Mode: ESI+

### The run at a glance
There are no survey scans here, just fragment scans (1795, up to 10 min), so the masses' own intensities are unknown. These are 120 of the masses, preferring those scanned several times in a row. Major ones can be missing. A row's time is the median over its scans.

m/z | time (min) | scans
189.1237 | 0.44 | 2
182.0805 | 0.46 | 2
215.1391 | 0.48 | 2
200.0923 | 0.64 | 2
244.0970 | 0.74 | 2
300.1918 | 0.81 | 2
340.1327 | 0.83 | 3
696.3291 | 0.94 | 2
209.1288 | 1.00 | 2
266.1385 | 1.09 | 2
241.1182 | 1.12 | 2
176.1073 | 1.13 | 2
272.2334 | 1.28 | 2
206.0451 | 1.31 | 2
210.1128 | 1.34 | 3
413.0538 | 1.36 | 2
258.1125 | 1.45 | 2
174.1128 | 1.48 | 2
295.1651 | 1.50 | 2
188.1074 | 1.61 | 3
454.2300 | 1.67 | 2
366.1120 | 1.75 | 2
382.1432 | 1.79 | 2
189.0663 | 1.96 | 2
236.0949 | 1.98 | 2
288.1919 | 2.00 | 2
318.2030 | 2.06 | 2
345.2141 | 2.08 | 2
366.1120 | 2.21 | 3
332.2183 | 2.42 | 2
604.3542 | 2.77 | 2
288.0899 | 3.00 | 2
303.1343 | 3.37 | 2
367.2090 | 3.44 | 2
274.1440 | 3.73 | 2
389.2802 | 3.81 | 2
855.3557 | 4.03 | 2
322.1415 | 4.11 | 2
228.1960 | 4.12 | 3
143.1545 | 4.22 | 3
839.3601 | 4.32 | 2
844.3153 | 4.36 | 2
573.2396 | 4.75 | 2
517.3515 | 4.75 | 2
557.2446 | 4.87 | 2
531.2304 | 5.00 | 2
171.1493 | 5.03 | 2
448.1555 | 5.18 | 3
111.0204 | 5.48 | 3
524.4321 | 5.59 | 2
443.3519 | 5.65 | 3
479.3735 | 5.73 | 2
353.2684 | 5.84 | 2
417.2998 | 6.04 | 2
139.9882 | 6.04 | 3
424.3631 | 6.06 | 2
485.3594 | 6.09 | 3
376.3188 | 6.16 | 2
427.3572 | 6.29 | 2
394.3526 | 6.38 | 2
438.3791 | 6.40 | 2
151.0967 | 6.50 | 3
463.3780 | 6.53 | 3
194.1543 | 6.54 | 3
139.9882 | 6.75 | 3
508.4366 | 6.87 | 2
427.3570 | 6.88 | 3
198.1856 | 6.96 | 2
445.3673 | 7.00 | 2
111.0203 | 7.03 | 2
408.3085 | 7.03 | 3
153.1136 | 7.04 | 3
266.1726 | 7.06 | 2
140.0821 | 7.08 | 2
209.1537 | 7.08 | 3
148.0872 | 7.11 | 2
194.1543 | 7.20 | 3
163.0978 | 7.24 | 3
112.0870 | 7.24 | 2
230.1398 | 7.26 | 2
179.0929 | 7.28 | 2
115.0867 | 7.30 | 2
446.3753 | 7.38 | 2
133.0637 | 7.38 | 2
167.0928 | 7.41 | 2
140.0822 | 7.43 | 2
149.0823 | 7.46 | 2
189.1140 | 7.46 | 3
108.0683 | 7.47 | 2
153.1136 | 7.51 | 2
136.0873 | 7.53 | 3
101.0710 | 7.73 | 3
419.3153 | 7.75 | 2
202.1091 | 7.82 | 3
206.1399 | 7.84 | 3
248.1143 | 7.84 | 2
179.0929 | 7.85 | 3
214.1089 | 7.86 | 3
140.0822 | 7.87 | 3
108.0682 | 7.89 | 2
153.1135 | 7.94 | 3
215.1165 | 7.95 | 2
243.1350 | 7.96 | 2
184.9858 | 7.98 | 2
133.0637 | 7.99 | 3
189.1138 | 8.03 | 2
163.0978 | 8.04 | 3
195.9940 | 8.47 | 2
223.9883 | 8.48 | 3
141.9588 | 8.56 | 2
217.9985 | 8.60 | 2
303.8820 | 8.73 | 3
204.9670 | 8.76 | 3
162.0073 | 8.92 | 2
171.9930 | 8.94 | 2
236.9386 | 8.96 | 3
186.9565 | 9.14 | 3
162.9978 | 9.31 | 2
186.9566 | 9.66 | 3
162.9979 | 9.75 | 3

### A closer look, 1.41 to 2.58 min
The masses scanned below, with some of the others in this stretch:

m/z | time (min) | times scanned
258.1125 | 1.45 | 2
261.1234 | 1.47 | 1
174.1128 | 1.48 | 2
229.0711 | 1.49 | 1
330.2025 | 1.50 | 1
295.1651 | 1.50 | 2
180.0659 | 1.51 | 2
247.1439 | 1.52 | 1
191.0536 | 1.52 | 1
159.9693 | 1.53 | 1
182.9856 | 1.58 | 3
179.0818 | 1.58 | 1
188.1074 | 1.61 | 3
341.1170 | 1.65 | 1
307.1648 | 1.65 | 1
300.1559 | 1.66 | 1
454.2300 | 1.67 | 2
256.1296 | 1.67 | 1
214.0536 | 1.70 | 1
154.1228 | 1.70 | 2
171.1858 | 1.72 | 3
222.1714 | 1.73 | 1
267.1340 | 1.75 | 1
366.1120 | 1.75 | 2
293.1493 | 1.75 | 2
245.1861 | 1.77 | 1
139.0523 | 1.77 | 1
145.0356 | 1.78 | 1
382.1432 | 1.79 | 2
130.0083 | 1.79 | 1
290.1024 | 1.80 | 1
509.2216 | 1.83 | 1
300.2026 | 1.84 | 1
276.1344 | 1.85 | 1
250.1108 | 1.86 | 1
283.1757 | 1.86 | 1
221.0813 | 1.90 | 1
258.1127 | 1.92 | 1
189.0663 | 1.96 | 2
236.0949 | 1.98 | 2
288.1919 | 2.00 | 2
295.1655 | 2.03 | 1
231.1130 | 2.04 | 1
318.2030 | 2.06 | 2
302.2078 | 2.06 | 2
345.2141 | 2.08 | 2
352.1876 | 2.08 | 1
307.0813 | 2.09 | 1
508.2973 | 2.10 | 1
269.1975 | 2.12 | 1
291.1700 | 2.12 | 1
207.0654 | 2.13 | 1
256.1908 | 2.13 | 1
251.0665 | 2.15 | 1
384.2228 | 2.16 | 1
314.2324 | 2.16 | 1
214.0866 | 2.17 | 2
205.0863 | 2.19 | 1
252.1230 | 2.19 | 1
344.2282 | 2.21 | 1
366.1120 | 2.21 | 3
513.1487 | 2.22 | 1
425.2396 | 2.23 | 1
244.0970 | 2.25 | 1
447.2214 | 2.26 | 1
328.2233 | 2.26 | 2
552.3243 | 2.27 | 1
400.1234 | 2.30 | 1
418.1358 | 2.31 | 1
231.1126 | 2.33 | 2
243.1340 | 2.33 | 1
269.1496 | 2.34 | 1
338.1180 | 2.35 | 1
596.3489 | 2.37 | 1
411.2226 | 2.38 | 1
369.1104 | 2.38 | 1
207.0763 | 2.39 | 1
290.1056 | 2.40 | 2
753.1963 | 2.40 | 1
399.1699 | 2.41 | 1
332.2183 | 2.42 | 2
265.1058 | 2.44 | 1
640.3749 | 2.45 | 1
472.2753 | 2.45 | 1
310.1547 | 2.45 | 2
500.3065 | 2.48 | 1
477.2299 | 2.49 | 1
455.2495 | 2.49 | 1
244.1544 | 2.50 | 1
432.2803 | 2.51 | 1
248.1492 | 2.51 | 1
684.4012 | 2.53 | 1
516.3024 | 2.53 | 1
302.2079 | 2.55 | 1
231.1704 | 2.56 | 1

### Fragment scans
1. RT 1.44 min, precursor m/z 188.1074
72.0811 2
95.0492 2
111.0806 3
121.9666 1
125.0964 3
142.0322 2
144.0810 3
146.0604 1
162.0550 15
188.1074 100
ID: Likely calcium adduct ion: CaC6H18N3O+. (p = 0.52)

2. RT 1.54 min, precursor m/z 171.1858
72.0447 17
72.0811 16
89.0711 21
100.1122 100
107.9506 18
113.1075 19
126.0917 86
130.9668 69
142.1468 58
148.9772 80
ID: Ion C10H23N2+, likely [M+H]+ of C10H22N2; structure open. Much of the strong signal is not assigned to this ion.

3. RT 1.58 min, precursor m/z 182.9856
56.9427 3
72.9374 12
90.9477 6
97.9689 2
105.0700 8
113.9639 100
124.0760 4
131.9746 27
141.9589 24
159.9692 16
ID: Likely inorganic or metal-containing ion. (p = 0.80)

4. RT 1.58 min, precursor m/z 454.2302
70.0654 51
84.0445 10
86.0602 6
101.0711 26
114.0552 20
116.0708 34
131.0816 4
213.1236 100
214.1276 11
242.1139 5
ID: Composition C20H32N5O7+; not identified further. (p = 0.98). Likely class: Polypeptides.
Peak assignments: 242.1139: C10H16N3O4+ | 213.1236: C10H17N2O3+ | 116.0708: C5H10NO2+ | 114.0552: C5H8NO2+ | 101.0711: C4H9N2O+ | 86.0602: C4H8NO+ | 84.0445: C4H6NO+ | 70.0654: C4H8N+

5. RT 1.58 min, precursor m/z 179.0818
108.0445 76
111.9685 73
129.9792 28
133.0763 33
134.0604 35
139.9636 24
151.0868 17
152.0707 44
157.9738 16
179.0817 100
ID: Ion formula probably C9H11N2O2+. (p = 0.65).
Peak assignments: 179.0817: C9H11N2O2+ precursor | 152.0707: C8H10NO2+ loss of HCN | 151.0868: C8H11N2O+ loss of CO | 134.0604: C8H8NO+ loss of CH3NO | 133.0763: C8H9N2+ loss of CH2O2 | 108.0445: C6H6NO+ loss of C3H5NO

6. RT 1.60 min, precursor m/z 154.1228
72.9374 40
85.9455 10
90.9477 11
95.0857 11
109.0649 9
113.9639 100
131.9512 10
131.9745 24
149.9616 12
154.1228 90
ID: Ion formula probably C9H16NO+. A better scan would help confirm this. Much of the strong signal is not assigned to this ion.

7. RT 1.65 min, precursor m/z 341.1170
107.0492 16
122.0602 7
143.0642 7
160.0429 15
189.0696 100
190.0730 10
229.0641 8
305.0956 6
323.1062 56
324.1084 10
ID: Ion C15H21N2O5S+, likely [M+H]+ of C15H20N2O5S; structure open. (p = 0.93).
Peak assignments: 323.1062: C15H19N2O4S+ loss of H2O | 305.0956: C15H17N2O3S+ loss of 2 H2O | 229.0641: C9H13N2O3S+ | 189.0696: C7H13N2O2S+ | 160.0429: C6H10NO2S+ | 143.0642: C6H11N2S+ | 122.0602: C7H8NO+ | 107.0492: C7H7O+

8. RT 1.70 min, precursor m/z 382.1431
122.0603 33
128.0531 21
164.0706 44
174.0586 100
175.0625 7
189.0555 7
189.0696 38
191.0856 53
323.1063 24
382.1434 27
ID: Ion C17H24N3O5S+, likely [M+H]+ of C17H23N3O5S; structure open. (p = 0.98). Likely class: Carboxylic acids and derivatives.
Candidates for C17H23N3O5S [M+H]+, with the chance of each: CC(=O)NC(C(=O)NCC1NC(C(=O)O)C(C)(C)S1)c1ccc(O)cc1 (in silico) (0.16) | other (0.84)
Peak assignments: 382.1434: C17H24N3O5S+ precursor | 323.1063: C15H19N2O4S+ loss of C2H5NO | 189.0555: C11H9O3+ | 174.0586: C7H12NO2S+ | 164.0706: C9H10NO2+ | 128.0531: C6H10NS+ | 122.0603: C7H8NO+

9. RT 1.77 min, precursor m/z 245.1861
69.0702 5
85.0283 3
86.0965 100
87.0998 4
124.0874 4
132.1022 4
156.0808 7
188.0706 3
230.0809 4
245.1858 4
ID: Formula C12H24N2O3, ion [M+H]+. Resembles Leucylleucine (CC(C)CC(N)C(=O)NC(CC(C)C)C(=O)O) but not peak for peak; possibly an isomer. Ambiguous: H-Leu-Ile-OH (CCC(C)C(NC(=O)C(N)CC(C)C)C(=O)O) fits too. Compound class: Carboxylic acids and derivatives.
Peak assignments: 245.1858: C12H25N2O3+ precursor | 132.1022: C6H14NO2+ | 86.0965: C5H12N+

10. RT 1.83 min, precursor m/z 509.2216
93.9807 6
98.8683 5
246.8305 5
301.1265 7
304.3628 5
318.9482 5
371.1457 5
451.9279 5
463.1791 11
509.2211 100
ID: Ion formula probably C20H38NaO13+. Another ion of the same compound would help confirm this.

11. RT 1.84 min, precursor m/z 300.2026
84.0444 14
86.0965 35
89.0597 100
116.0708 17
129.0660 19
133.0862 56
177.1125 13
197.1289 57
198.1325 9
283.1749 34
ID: Composition C12H30NO7+; not identified further. (p = 1.00).
Peak assignments: 283.1749: C12H27O7+ loss of NH3 | 133.0862: C6H13O3+ | 89.0597: C4H9O2+

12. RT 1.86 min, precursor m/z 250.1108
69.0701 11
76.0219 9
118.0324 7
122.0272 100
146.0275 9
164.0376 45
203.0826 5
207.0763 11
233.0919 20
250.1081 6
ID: Ion C10H20NO4S+, likely [M+H]+ of C10H19NO4S; structure open. (p = 0.94). Likely class: Carboxylic acids and derivatives.
Candidates for C10H19NO4S [M+H]+, with the chance of each: N-acetylfelinine*, CC(=O)NC(CSC(C)(C)CCO)C(=O)O (0.17) | CC(=O)NC(CSCCC(C)(C)O)C(=O)O (0.04) | other (0.79)
Peak assignments: 164.0376: C5H10NO3S+ loss of C5H10O | 146.0275: C5H8NO2S+ | 122.0272: C3H8NO2S+ | 118.0324: C4H8NOS+ | 76.0219: C2H6NS+ | 69.0701: C5H9+

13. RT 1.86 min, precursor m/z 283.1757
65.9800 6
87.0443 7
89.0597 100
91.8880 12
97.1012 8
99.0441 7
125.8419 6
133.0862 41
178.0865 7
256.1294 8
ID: [M+H]+ of C12H26O7; best candidate, uncertain: Hexaethylene glycol, OCCOCCOCCOCCOCCOCCO. (p = 0.56). Likely class: Organooxygen compounds.
Candidates for C12H26O7 [M+H]+, with the chance of each: Hexaethylene glycol, OCCOCCOCCOCCOCCOCCO (0.56) | other (0.44)
Peak assignments: 133.0862: C6H13O3+ | 99.0441: C5H7O2+ | 97.1012: C7H13+ | 89.0597: C4H9O2+ | 87.0443: C4H7O2+

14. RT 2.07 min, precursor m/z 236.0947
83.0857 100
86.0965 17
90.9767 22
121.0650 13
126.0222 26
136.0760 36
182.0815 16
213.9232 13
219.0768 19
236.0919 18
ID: Ion C9H18NO4S+, likely [M+H]+ of C9H17NO4S; structure open. A better scan would help confirm this. (p = 0.83).
Candidates for C9H17NO4S [M+H]+, with the chance of each: 2-(cyclohexanecarbonylamino)ethanesulfonic acid, O=C(NCCS(=O)(=O)O)C1CCCCC1 (in silico) (0.13) | other (0.87)
Peak assignments: 182.0815: C9H12NO3+ | 136.0760: C8H10NO+ | 126.0222: C2H8NO3S+ | 121.0650: C8H9O+ | 86.0965: C5H12N+ | 83.0857: C6H11+

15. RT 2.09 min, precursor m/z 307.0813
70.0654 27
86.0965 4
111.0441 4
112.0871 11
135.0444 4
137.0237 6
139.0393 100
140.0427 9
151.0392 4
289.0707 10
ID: Losses from the precursor: H2O to 289.0707. Fragments with one fitting formula: 139.0393 C7H7O3+, 112.0871 C5H10N3+, 70.0654 C4H8N+. Possible markers: 70.0654 (proline immonium). Formula: undetermined. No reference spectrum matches.

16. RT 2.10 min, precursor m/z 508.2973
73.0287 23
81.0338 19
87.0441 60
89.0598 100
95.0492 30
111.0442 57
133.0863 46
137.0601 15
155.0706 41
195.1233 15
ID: Fragments with one fitting formula: 155.0706 C8H11O3+, 137.0601 C8H9O2+, 133.0863 C6H13O3+, 111.0442 C6H7O2+, 95.0492 C6H7O+, 89.0598 C4H9O2+, 87.0441 C4H7O2+, 81.0338 C5H5O+, 73.0287 C3H5O2+. Possible markers: 133.0863 (polyethylene glycol unit), 89.0598 (polyethylene glycol unit). Formula: undetermined. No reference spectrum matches.

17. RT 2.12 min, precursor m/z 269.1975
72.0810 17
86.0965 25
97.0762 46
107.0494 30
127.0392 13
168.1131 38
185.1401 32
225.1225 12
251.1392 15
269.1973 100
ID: Fragments with one fitting formula: 168.1131 C8H14N3O+, 97.0762 C5H9N2+, 86.0965 C5H12N+, 72.0810 C4H10N+. Possible markers: 86.0965 (leucine or isoleucine immonium). Ranked ion formulas (unconfirmed): C13H25N4O2+ 0.17. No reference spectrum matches.

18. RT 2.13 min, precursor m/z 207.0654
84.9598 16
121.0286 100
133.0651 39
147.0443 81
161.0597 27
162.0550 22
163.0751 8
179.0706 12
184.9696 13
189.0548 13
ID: Composition C11H11O4+; not identified further. (p = 0.97).
Peak assignments: 189.0548: C11H9O3+ loss of H2O | 179.0706: C10H11O3+ loss of CO | 163.0751: C10H11O2+ loss of CO2 | 161.0597: C10H9O2+ loss of CH2O2 | 147.0443: C9H7O2+ loss of C2H4O2 | 133.0651: C9H9O+ loss of C2H2O3 | 121.0286: C7H5O2+ loss of C4H6O2

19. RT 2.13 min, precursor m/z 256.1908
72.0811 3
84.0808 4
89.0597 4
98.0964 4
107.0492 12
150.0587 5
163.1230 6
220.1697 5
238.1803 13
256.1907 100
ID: Composition C14H26NO3+; not identified further. (p = 0.94).
Peak assignments: 256.1907: C14H26NO3+ precursor | 238.1803: C14H24NO2+ loss of H2O | 220.1697: C14H22NO+ loss of 2 H2O | 107.0492: C7H7O+ | 98.0964: C6H12N+ | 84.0808: C5H10N+ | 72.0811: C4H10N+

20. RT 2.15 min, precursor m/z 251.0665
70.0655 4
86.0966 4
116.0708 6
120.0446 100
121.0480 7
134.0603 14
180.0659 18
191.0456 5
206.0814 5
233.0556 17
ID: Ion C11H11N2O5+, likely [M+H]+ of C11H10N2O5; structure open. (p = 0.79).
Peak assignments: 233.0556: C11H9N2O4+ loss of H2O | 191.0456: C9H7N2O3+ loss of C2H4O2 | 180.0659: C9H10NO3+ loss of C2HNO2 | 134.0603: C8H8NO+ | 120.0446: C7H6NO+

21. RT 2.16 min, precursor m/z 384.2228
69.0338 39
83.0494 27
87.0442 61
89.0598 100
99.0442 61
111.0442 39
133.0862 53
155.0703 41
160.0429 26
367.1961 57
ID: Ion formula probably C16H34NO9+. (p = 0.81).
Peak assignments: 367.1961: C16H31O9+ loss of NH3 | 155.0703: C8H11O3+ | 133.0862: C6H13O3+ | 111.0442: C6H7O2+ | 99.0442: C5H7O2+ | 89.0598: C4H9O2+ | 87.0442: C4H7O2+ | 83.0494: C5H7O+ | 69.0338: C4H5O+

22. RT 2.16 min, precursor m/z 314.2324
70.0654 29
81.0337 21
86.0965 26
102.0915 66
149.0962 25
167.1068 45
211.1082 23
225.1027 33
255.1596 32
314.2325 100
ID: Ion formula probably C17H32NO4+. (p = 0.53).
Peak assignments: 314.2325: C17H32NO4+ precursor | 255.1596: C14H23O4+ loss of C3H9N | 167.1068: C10H15O2+ | 149.0962: C10H13O+ | 102.0915: C5H12NO+ | 86.0965: C5H12N+ | 81.0337: C5H5O+ | 70.0654: C4H8N+

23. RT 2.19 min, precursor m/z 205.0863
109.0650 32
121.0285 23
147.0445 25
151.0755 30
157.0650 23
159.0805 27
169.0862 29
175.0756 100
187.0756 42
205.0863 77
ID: Composition C12H13O3+; not identified further. (p = 0.97).
Peak assignments: 205.0863: C12H13O3+ precursor | 187.0756: C12H11O2+ loss of H2O | 175.0756: C11H11O2+ loss of CH2O | 159.0805: C11H11O+ loss of CH2O2 | 157.0650: C11H9O+ loss of CH4O2 | 151.0755: C9H11O2+ loss of C3H2O | 147.0445: C9H7O2+ loss of C3H6O | 121.0285: C7H5O2+ loss of C5H8O | 109.0650: C7H9O+ loss of C5H4O2

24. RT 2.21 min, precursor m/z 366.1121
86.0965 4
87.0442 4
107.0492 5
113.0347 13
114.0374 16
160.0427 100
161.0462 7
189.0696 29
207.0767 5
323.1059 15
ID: Ion C16H20N3O5S+, likely [M+H]+ of C16H19N3O5S; structure open. (p = 0.98).
Candidates for C16H19N3O5S [M+H]+, with the chance of each: amoxicillin diketopiperazine, CC1(C)SC(C2NC(=O)C(c3ccc(O)cc3)NC2=O)NC1C(=O)O (0.36) | Amoxicillin, CC1(C)SC2C(NC(=O)C(N)c3ccc(O)cc3)C(=O)N2C1C(=O)O (0.19) | CC1(C(=O)O)CSC2C(NC(=O)C(N)c3ccc(O)cc3)C(=O)N2C1 (0.04) | other (0.41)
Peak assignments: 323.1059: C15H19N2O4S+ loss of HNCO | 207.0767: C10H11N2O3+ | 160.0427: C6H10NO2S+ | 114.0374: C5H8NS+ | 113.0347: C4H5N2O2+ | 107.0492: C7H7O+ | 87.0442: C4H7O2+ | 86.0965: C5H12N+

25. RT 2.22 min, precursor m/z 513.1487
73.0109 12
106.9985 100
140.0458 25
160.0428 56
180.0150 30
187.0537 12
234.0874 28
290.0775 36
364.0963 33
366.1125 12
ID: Fragments with one fitting formula: 140.0458 C5H6N3O2+. Formula: undetermined. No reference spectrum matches.

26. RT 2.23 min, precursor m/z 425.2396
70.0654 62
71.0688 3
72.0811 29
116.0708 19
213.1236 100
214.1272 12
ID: Composition C20H33N4O6+; not identified further. (p = 0.99). Likely class: Polypeptides.
Peak assignments: 213.1236: C10H17N2O3+ | 116.0708: C5H10NO2+ | 72.0811: C4H10N+ | 70.0654: C4H8N+

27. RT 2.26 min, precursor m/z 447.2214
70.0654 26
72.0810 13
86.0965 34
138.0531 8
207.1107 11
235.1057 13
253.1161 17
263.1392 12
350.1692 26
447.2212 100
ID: Ion formula probably C20H32N4NaO6+. (p = 0.74).
Peak assignments: 447.2212: C20H32N4NaO6+ precursor | 350.1692: C15H25N3NaO5+ loss of C5H7NO | 263.1392: C14H19N2O3+ | 253.1161: C10H18N2NaO4+ | 235.1057: C10H16N2NaO3+ | 207.1107: C9H16N2NaO2+ | 138.0531: C5H9NNaO2+ | 86.0965: C5H12N+ | 72.0810: C4H10N+ | 70.0654: C4H8N+

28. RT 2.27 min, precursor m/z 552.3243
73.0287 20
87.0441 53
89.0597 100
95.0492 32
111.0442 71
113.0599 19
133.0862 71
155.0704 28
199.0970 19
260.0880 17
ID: Fragments with one fitting formula: 155.0704 C8H11O3+, 133.0862 C6H13O3+, 113.0599 C6H9O2+, 111.0442 C6H7O2+, 95.0492 C6H7O+, 89.0597 C4H9O2+, 87.0441 C4H7O2+, 73.0287 C3H5O2+. Possible markers: 133.0862 (polyethylene glycol unit), 89.0597 (polyethylene glycol unit). Formula: undetermined. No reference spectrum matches.

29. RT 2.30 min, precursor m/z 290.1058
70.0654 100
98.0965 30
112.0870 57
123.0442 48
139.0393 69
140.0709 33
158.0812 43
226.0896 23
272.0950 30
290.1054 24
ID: Ion formula probably C12H20NO5S+. (p = 0.68).
Peak assignments: 290.1054: C12H20NO5S+ precursor | 272.0950: C12H18NO4S+ loss of H2O | 226.0896: C11H16NO2S+ loss of CH2O2 + H2O | 158.0812: C7H12NO3+ | 140.0709: C7H10NO2+ | 139.0393: C7H7O3+ | 123.0442: C7H7O2+ | 98.0965: C6H12N+ | 70.0654: C4H8N+

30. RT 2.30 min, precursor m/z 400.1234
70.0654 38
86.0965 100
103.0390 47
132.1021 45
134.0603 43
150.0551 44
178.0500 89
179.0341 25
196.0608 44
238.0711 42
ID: Composition C17H22NO10+; not identified further. (p = 1.00).
Candidates, with the chance of each: CC(=O)OCC(OC(C)=O)C(OC(C)=O)C1OC(C(=O)O)=CC2OC(C)=NC21 as [M+H]+ (0.26) | CC(=O)NC1C(O)C=C(C(=O)O)OC1C(OC(C)=O)C(COC(C)=O)OC(C)=O as [M+H-H2O]+ (0.13) | other (0.61)
Peak assignments: 238.0711: C11H12NO5+ | 196.0608: C9H10NO4+ | 179.0341: C9H7O4+ | 178.0500: C9H8NO3+ | 150.0551: C8H8NO2+ | 134.0603: C8H8NO+ | 132.1021: C6H14NO2+ | 103.0390: C4H7O3+ | 86.0965: C5H12N+ | 70.0654: C4H8N+

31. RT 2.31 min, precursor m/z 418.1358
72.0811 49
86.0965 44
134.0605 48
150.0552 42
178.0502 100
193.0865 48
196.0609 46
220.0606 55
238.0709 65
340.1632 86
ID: Ion C17H24NO11+, likely [M+H]+ of C17H23NO11; structure open. (p = 0.89).
Candidates for C17H23NO11 [M+H]+, with the chance of each: CC(=O)NC1C(O)C=C(C(=O)O)OC1C(OC(C)=O)C(COC(C)=O)OC(C)=O (0.11) | other (0.89)
Peak assignments: 238.0709: C11H12NO5+ | 220.0606: C11H10NO4+ | 196.0609: C9H10NO4+ | 193.0865: C11H13O3+ | 178.0502: C9H8NO3+ | 150.0552: C8H8NO2+ | 134.0605: C8H8NO+ | 86.0965: C5H12N+ | 72.0811: C4H10N+

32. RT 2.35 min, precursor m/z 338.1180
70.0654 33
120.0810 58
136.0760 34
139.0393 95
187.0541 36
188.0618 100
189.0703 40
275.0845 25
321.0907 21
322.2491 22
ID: Losses from the precursor: NH3 to 321.0907. Fragments with one fitting formula: 139.0393 C7H7O3+, 136.0760 C8H10NO+, 120.0810 C8H10N+, 70.0654 C4H8N+. Possible markers: 136.0760 (tyrosine immonium), 120.0810 (phenylalanine immonium), 70.0654 (proline immonium). Ranked ion formulas (unconfirmed): C15H20N3O4S+ 0.33; C20H17FNO3+ 0.09. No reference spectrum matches.

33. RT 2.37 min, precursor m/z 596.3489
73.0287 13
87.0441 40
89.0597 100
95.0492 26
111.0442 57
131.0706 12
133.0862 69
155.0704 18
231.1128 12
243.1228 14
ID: Fragments with one fitting formula: 155.0704 C8H11O3+, 133.0862 C6H13O3+, 131.0706 C6H11O3+, 111.0442 C6H7O2+, 95.0492 C6H7O+, 89.0597 C4H9O2+, 87.0441 C4H7O2+, 73.0287 C3H5O2+. Possible markers: 133.0862 (polyethylene glycol unit), 89.0597 (polyethylene glycol unit). Formula: undetermined. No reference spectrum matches.

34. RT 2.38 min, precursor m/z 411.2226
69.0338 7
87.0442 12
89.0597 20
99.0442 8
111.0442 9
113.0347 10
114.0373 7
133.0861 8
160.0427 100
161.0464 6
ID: Composition C18H35O10+; not identified further. Another ion of the same compound would help confirm this. Much of the strong signal is not assigned to this ion.

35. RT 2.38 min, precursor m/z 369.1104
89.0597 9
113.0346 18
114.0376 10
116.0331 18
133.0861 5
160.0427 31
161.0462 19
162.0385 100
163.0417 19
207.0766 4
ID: Fragments with one fitting formula: 113.0346 C4H5N2O2+, 89.0597 C4H9O2+. Formula: undetermined. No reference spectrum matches.

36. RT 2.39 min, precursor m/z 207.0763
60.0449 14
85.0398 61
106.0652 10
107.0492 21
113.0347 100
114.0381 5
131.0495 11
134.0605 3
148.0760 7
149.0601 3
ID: Ion formula probably C10H11N2O3+. (p = 0.73).
Peak assignments: 148.0760: C9H10NO+ loss of CHNO2 | 131.0495: C9H7O+ loss of CH4N2O2 | 113.0347: C4H5N2O2+ loss of C6H6O | 107.0492: C7H7O+ | 106.0652: C7H8N+ | 85.0398: C3H5N2O+ | 60.0449: C2H6NO+

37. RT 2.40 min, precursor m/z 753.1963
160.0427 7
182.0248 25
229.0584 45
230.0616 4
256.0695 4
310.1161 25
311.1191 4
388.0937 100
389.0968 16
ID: Ion C32H38N6NaO10S2+, likely [2M+Na]+ of C16H19N3O5S; structure open. Another ion of the same compound would help confirm this. (p = 0.71).
Peak assignments: 160.0427: C6H10NO2S+

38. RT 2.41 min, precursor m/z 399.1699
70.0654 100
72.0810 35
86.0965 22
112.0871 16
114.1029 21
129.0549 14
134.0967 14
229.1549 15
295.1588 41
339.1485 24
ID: Losses from the precursor: C2H4O2 to 339.1485. Fragments with one fitting formula: 134.0967 C9H12N+, 129.0549 C6H9O3+, 114.1029 C5H12N3+, 112.0871 C5H10N3+, 86.0965 C5H12N+, 72.0810 C4H10N+, 70.0654 C4H8N+. Possible markers: 86.0965 (leucine or isoleucine immonium), 70.0654 (proline immonium). Ranked ion formulas (unconfirmed): C17H27N4O5S+ 0.38. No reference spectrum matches.

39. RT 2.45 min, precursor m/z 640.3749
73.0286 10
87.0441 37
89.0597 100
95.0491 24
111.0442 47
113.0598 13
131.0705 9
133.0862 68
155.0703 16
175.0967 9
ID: Fragments with one fitting formula: 155.0703 C8H11O3+, 133.0862 C6H13O3+, 131.0705 C6H11O3+, 113.0598 C6H9O2+, 111.0442 C6H7O2+, 95.0491 C6H7O+, 89.0597 C4H9O2+, 87.0441 C4H7O2+, 73.0286 C3H5O2+. Possible markers: 133.0862 (polyethylene glycol unit), 89.0597 (polyethylene glycol unit). Formula: undetermined. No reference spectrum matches.

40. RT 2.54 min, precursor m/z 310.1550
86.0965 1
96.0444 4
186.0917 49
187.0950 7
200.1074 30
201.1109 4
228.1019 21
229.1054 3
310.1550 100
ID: Ion C18H20N3O2+, likely [M+H]+ of C18H19N3O2; structure open. (p = 0.92). Likely class: Indoles and derivatives.
Candidates for C18H19N3O2 [M+H]+, with the chance of each: Cc1nccn1CC1CCc2c(c3cccc(O)c3n2C)C1=O (0.27) | Cc1nccn1CC1CCc2c(c3ccc(O)cc3n2C)C1=O (0.13) | Cc1nccn1CC1CCc2c(c3cc(O)ccc3n2C)C1=O (0.10) | other (0.50)
Peak assignments: 310.1550: C18H20N3O2+ precursor | 228.1019: C14H14NO2+ loss of C4H6N2 | 200.1074: C13H14NO+ | 186.0917: C12H12NO+ | 96.0444: C5H6NO+

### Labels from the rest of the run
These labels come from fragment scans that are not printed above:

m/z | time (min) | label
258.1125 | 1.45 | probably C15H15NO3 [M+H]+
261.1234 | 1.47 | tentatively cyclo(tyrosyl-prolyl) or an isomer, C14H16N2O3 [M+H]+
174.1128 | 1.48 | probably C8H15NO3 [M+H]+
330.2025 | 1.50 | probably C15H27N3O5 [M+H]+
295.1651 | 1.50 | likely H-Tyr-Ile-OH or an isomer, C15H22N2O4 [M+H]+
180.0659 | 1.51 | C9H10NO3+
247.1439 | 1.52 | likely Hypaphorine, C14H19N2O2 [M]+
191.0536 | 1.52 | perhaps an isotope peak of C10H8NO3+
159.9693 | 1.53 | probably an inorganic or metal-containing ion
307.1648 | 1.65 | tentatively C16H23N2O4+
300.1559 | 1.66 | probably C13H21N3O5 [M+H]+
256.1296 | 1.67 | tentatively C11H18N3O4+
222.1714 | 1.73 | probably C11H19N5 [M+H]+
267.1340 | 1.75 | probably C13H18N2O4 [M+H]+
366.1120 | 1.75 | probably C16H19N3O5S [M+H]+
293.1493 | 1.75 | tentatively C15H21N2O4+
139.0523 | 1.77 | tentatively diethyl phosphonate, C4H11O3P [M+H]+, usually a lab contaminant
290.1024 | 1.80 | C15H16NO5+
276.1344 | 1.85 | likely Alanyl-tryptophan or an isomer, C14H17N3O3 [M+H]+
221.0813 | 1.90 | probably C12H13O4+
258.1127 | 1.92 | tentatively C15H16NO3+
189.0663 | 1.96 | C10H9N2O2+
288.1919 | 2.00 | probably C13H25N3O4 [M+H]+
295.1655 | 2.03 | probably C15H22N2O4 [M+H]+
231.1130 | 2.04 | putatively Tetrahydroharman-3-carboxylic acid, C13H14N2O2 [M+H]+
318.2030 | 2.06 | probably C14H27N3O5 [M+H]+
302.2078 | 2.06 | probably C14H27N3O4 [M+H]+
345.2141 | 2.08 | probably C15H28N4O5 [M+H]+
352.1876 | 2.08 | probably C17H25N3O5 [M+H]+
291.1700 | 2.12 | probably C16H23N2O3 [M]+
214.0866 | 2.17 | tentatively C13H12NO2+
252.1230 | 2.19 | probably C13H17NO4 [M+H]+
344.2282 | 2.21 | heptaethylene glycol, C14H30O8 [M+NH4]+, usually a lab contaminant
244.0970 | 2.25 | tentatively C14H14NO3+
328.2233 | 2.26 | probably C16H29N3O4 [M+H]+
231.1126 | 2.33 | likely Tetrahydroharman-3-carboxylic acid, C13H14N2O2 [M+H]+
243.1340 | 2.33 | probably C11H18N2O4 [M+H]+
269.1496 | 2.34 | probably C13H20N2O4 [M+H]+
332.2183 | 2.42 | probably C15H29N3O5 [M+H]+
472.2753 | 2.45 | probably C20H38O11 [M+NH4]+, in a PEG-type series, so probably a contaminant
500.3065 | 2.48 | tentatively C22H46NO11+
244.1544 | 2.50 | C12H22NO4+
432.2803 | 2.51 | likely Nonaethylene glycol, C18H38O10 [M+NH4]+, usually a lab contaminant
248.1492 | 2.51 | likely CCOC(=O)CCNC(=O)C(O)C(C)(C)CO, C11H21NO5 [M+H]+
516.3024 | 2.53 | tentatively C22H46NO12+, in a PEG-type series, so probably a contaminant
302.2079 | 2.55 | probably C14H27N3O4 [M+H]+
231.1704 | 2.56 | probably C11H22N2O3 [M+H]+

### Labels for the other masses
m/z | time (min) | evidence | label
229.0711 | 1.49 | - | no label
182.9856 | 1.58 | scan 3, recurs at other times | probably an inorganic or metal-containing ion (perhaps background, or a peak's tail)
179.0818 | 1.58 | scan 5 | tentatively C9H11N2O2+
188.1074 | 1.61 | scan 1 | probably a calcium adduct ion
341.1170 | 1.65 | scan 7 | probably C15H20N2O5S [M+H]+
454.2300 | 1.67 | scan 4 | C20H32N5O7+
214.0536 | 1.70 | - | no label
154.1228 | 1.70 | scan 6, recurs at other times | tentatively C9H16NO+ (the spectrum may be mixed) (perhaps background, or a peak's tail)
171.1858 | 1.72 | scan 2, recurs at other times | probably C10H22N2 [M+H]+ (the spectrum may be mixed) (perhaps background, or a peak's tail)
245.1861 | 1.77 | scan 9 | tentatively Leucylleucine or an isomer, C12H24N2O3 [M+H]+
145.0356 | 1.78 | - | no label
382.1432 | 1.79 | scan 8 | probably C17H23N3O5S [M+H]+
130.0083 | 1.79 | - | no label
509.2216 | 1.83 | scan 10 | tentatively C20H38NaO13+
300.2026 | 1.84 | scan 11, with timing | probably [M+NH4]+ of the molecule that gives 283.1757 (tentatively Hexaethylene glycol), usually a lab contaminant
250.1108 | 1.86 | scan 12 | probably C10H19NO4S [M+H]+
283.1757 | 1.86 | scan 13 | tentatively Hexaethylene glycol, C12H26O7 [M+H]+, usually a lab contaminant
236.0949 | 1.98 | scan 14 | probably C9H17NO4S [M+H]+
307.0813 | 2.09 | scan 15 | no label
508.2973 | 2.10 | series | probably a PEG-type polymer or detergent, one of a series 44.026 Da apart in neutral mass
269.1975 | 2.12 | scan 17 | no label
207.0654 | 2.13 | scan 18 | C11H11O4+
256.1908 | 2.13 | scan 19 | C14H26NO3+
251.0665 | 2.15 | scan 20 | probably C11H10N2O5 [M+H]+
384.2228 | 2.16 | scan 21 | tentatively C16H34NO9+, in a PEG-type series, so probably a contaminant
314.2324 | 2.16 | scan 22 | tentatively C17H32NO4+
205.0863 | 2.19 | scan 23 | C12H13O3+
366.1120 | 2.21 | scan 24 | probably C16H19N3O5S [M+H]+
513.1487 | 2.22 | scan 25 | no label
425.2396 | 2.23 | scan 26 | C20H33N4O6+
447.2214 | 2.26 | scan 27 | tentatively C20H32N4NaO6+
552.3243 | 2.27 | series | probably a PEG-type polymer or detergent, one of a series 44.026 Da apart in neutral mass
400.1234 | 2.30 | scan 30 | C17H22NO10+
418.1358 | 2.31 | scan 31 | probably C17H23NO11 [M+H]+
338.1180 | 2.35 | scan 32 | no label
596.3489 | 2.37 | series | probably a PEG-type polymer or detergent, one of a series 44.026 Da apart in neutral mass
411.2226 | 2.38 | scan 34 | probably C18H35O10+ (the spectrum may be mixed)
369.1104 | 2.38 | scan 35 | no label
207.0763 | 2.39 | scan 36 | tentatively C10H11N2O3+
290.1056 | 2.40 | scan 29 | tentatively C12H20NO5S+
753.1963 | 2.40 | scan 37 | probably C16H19N3O5S [2M+Na]+
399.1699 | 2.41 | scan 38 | no label
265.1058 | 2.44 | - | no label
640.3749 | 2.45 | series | probably a PEG-type polymer or detergent, one of a series 44.026 Da apart in neutral mass
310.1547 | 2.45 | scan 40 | probably C18H19N3O2 [M+H]+
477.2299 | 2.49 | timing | probably [M+Na]+ of the molecule that gives 472.2753 (C20H38O11), in a PEG-type series, so probably a contaminant
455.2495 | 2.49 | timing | probably [M+H]+ of the molecule that gives 472.2753 (C20H38O11), in a PEG-type series, so probably a contaminant
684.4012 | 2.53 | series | probably a PEG-type polymer or detergent, one of a series 44.026 Da apart in neutral mass

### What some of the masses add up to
- At 1.86 min, 2 masses probably come from one molecule, tentatively Hexaethylene glycol (C12H26O7), usually a lab contaminant: 283.1757 [M+H]+ and 300.2026 [M+NH4]+.
- At 2.45 min, 3 masses probably come from one molecule, C20H38O11, in a PEG-type series, so probably a contaminant: 472.2753 [M+NH4]+, 455.2495 [M+H]+ and 477.2299 [M+Na]+.